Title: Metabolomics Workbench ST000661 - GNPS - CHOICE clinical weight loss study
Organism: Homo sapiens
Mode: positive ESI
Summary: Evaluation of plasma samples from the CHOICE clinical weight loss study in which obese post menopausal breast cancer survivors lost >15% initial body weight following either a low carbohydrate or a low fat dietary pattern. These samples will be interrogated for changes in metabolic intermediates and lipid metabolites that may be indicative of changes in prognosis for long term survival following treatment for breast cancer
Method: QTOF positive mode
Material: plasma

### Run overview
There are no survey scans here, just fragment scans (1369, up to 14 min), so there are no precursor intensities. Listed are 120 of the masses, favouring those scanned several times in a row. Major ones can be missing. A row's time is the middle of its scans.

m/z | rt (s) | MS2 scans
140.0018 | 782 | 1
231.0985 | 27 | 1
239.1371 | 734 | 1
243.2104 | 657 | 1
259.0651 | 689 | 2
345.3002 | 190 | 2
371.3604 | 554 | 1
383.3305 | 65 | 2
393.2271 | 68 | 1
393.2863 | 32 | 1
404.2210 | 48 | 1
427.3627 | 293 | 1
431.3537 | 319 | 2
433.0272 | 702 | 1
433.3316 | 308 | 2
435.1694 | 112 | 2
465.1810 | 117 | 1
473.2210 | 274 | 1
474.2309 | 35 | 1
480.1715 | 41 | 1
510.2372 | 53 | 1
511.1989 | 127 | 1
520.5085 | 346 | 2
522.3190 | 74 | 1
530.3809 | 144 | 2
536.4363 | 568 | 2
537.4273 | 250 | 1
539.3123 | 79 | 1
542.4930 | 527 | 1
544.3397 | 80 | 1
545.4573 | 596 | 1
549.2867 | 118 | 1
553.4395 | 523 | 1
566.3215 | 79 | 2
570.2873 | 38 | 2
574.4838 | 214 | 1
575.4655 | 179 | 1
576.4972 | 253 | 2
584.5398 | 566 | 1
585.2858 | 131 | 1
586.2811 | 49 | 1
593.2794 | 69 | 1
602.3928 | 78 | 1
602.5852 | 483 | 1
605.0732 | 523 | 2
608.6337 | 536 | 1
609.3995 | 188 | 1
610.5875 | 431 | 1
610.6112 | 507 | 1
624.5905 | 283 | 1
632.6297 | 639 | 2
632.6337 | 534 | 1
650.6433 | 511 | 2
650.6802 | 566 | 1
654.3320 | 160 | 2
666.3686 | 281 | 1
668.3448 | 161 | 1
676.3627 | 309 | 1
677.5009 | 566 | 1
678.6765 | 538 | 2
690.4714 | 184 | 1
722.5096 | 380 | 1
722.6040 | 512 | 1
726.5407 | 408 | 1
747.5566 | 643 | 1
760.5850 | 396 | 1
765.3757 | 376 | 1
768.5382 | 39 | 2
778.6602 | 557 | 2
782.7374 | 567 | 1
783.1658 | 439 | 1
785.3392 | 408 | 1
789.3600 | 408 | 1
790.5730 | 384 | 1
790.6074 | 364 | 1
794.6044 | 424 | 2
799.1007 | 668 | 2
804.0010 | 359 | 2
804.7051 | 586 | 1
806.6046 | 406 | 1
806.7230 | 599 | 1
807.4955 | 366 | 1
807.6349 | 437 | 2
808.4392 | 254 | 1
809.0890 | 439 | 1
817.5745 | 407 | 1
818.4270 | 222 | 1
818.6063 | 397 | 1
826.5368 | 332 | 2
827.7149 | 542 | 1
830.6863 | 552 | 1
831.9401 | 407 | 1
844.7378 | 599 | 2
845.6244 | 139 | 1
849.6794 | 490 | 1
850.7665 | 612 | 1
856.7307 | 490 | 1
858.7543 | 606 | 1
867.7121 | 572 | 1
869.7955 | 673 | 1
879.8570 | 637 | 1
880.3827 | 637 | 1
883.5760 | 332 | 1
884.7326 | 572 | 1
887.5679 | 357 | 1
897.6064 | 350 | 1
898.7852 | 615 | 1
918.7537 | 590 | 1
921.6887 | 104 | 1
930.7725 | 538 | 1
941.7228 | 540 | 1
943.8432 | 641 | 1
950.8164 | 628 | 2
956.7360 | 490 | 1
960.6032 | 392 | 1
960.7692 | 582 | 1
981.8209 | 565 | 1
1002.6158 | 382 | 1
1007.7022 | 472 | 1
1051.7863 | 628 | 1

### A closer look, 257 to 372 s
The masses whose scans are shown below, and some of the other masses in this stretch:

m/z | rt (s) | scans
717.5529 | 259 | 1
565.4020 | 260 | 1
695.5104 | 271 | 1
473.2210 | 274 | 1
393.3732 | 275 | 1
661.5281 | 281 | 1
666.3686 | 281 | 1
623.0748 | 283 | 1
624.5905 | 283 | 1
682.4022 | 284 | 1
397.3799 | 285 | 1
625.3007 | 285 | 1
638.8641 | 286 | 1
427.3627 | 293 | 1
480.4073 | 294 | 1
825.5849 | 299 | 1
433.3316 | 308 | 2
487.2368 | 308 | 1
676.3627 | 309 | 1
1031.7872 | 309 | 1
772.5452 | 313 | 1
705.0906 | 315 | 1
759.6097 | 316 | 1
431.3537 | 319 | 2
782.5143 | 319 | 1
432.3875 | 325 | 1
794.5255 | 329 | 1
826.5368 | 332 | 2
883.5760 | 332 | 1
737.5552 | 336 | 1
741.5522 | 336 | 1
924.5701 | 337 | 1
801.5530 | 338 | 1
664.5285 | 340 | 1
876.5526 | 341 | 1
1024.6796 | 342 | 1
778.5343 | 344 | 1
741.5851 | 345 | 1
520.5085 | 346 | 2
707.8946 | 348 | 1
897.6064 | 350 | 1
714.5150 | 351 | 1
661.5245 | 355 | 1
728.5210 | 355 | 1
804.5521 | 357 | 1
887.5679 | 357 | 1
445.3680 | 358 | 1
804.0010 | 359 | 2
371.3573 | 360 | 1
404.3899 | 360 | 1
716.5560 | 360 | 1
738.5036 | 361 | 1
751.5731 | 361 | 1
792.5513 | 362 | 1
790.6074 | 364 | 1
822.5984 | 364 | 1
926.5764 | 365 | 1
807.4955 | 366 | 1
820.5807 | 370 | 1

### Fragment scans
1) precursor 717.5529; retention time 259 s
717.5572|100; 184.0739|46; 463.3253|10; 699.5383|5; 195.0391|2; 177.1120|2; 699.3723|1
Ion C39H78N2O7P+, likely [M+H]+ of C39H77N2O7P; structure open. Class: Sphingolipids.
Assigned peaks:
- 717.5572 C39H78N2O7P+ (precursor)
- 184.0739 C5H15NO4P+

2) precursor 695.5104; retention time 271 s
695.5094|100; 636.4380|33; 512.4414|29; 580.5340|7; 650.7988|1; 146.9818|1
Ion C37H73N2NaO6P+, likely [M+Na]+ of C37H73N2O6P; structure open.
Assigned peaks:
- 695.5094 C37H73N2NaO6P+ (precursor)
- 636.4380 C34H64NNaO6P+ loss of C3H9N

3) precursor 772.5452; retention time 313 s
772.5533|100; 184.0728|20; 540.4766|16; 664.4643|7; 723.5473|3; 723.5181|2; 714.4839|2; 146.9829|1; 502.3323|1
A weak lead: PC 34:3;O, C42H78NO9P, [M+H]+.
Assigned peaks:
- 772.5533 C42H79NO9P+ (precursor)
- 540.4766 C36H62NO2+
- 184.0728 C5H15NO4P+

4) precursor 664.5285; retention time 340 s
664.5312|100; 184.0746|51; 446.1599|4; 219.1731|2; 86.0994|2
Probably PC O-28:0, C36H74NO7P, as [M+H]+.
Assigned peaks:
- 664.5312 C36H75NO7P+ (precursor)
- 184.0746 C5H15NO4P+

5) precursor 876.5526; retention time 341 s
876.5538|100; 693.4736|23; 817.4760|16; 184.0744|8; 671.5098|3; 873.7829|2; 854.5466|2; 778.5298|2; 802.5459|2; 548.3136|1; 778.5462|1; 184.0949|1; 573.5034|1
Tentative composition C50H80NNaO8P+. This scan alone may not settle the call.

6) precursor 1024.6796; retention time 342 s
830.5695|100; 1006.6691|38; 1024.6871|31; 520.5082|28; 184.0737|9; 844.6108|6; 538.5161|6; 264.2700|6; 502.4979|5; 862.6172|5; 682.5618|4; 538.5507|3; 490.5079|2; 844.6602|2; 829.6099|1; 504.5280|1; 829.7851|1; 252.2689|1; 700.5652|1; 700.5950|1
Ion formula C52H98NO18+; adduct and structure open.

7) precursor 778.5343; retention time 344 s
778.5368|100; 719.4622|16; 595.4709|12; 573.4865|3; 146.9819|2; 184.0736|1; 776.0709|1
Tentative composition C42H78NNaO8P+.
Assigned peaks:
- 778.5368 C42H78NNaO8P+ (precursor)
- 719.4622 C39H69NaO8P+ loss of C3H9N
- 146.9819 C2H5NaO4P+

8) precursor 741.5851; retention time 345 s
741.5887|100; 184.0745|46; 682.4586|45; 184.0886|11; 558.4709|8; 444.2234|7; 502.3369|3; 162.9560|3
Tentative composition C42H82N2O6P+. This scan alone may not settle the call.

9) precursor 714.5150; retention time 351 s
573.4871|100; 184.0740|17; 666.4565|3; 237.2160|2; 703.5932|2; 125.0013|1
Candidate ion formulas, none certain: C39H72NO10+, score 0.44. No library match.

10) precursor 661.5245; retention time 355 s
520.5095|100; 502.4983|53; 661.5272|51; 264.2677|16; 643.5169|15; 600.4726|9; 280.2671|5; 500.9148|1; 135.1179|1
Probably PE-Cer 34:1;O2, C36H73N2O6P, as [M+H]+.
Assigned peaks:
- 661.5272 C36H74N2O6P+ (precursor)
- 643.5169 C36H72N2O5P+ loss of H2O
- 600.4726 C34H67NO5P+ loss of C2H7NO
- 520.5095 C34H66NO2+
- 502.4983 C34H64NO+
- 264.2677 C18H34N+

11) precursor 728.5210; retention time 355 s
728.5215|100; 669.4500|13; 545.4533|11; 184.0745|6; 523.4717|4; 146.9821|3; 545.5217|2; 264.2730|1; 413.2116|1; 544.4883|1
Probably PC 30:0, C38H76NO8P, as [M+Na]+.
Assigned peaks:
- 728.5215 C38H76NNaO8P+ (precursor)
- 669.4500 C35H67NaO8P+ loss of C3H9N
- 545.4533 C33H62NaO4+
- 146.9821 C2H5NaO4P+

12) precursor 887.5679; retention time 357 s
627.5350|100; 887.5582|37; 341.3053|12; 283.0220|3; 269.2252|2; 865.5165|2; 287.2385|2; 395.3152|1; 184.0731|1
A weak lead: PI 38:4, C47H83O13P, [M+H]+.
Assigned peaks:
- 887.5582 C47H84O13P+ (precursor)
- 627.5350 C41H71O4+
- 341.3053 C21H41O3+

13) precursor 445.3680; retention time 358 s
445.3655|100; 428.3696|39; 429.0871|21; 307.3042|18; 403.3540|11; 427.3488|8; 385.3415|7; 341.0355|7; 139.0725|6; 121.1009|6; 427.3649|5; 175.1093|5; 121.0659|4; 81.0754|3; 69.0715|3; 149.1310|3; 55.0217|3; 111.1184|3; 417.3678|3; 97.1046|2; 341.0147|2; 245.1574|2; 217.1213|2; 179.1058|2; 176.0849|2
Ion formula C29H49O3+; adduct and structure open. This scan alone may not settle the call.

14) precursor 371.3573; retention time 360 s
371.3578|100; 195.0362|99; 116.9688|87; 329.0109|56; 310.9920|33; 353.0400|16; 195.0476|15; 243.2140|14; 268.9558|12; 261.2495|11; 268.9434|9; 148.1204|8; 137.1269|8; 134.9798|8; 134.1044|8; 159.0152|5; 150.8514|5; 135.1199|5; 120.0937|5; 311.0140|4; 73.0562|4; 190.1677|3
Tentative composition C27H45+. The selected precursor is its M+2 isotope peak.

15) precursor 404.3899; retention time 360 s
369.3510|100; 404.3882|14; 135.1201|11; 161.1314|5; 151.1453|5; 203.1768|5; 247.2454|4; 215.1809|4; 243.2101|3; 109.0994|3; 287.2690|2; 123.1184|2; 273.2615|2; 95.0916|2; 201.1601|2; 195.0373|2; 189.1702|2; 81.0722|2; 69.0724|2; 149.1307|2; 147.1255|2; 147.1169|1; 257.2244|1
Ion formula C27H50NO+; adduct and structure open. Class: Steroids and steroid derivatives. This scan alone may not settle the call.
Assigned peaks:
- 404.3882 C27H50NO+ (precursor)
- 369.3510 C27H45+ loss of H2O + NH3
- 215.1809 C16H23+

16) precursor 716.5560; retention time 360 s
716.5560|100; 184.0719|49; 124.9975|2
Tentative composition C40H79NO7P+. This scan alone may not settle the call.

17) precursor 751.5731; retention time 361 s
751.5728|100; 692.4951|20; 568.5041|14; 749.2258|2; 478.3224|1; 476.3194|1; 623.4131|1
Ion formula C41H81N2NaO6P+; adduct and structure open. This scan alone may not settle the call.

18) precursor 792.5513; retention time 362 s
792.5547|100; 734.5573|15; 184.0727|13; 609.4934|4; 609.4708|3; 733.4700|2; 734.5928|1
Tentative composition C45H79NO8P+. This scan alone may not settle the call.

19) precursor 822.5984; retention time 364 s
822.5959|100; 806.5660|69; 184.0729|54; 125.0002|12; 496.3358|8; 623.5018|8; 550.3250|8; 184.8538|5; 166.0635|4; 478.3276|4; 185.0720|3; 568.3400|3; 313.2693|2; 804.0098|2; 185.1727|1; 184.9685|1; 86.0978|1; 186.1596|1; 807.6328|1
Ion formula C47H85NO8P+; adduct and structure open.
Assigned peaks:
- 822.5959 C47H85NO8P+ (precursor)
- 806.5660 C46H81NO8P+ loss of CH4
- 478.3276 C24H49NO6P+
- 184.0729 C5H15NO4P+
- 166.0635 C5H13NO3P+
- 125.0002 C2H6O4P+

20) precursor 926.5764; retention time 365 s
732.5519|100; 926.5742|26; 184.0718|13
Tentative composition C47H86NNaO13P+. This ion alone may not settle the call.

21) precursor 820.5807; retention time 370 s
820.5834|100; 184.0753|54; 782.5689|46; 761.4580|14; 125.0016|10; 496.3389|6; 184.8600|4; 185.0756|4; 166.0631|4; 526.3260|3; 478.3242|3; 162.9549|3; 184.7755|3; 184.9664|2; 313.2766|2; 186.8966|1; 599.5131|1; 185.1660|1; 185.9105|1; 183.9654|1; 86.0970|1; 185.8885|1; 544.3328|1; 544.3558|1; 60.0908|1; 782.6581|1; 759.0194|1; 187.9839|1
Tentative composition C47H83NO8P+.
Assigned peaks:
- 820.5834 C47H83NO8P+ (precursor)
- 782.5689 C44H81NO8P+ loss of C3H2
- 496.3389 C24H51NO7P+
- 184.0753 C12H10NO+
- 166.0631 C5H13NO3P+

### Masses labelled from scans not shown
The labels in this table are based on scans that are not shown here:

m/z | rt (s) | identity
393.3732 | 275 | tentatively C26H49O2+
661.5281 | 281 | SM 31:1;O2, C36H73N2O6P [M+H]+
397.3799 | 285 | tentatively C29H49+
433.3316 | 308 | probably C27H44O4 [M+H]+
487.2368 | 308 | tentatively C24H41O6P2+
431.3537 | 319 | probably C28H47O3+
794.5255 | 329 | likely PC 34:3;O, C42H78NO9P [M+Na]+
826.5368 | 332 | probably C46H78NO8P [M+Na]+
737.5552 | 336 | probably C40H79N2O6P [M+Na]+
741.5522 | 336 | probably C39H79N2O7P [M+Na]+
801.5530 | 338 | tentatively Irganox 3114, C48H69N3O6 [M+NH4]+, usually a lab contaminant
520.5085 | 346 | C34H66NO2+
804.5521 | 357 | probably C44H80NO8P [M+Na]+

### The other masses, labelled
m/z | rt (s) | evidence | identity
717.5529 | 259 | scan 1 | probably C39H77N2O7P [M+H]+
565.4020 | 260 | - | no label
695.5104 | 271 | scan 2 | probably C37H73N2O6P [M+Na]+
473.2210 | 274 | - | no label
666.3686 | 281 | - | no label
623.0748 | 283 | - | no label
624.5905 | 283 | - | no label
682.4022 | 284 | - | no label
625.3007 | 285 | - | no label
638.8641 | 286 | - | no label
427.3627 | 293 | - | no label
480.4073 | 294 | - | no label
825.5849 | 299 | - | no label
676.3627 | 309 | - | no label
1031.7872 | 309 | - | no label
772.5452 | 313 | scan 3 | tentatively PC 34:3;O, C42H78NO9P [M+H]+
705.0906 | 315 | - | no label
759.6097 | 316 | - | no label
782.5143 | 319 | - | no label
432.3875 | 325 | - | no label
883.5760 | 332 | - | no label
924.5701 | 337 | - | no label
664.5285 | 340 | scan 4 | likely PC O-28:0, C36H74NO7P [M+H]+
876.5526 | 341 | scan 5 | tentatively C50H80NNaO8P+
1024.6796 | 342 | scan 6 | probably C52H98NO18+
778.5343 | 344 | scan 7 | tentatively C42H78NNaO8P+
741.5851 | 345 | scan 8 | tentatively C42H82N2O6P+
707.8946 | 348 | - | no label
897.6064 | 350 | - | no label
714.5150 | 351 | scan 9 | no label
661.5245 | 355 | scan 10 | likely PE-Cer 34:1;O2, C36H73N2O6P [M+H]+
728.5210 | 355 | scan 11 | likely PC 30:0, C38H76NO8P [M+Na]+
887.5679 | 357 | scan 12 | tentatively PI 38:4, C47H83O13P [M+H]+
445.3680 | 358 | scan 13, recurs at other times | probably C29H49O3+ (perhaps background, or a peak's tail)
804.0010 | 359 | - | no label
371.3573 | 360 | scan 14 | perhaps an isotope peak of C27H45+
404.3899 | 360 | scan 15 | probably C27H50NO+
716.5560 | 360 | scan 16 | tentatively C40H79NO7P+
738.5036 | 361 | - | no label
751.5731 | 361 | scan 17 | probably C41H81N2NaO6P+
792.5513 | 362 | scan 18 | tentatively C45H79NO8P+
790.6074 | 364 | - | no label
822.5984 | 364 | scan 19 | C47H85NO8P+
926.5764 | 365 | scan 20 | tentatively C47H86NNaO13P+
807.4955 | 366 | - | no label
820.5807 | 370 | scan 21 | tentatively C47H83NO8P+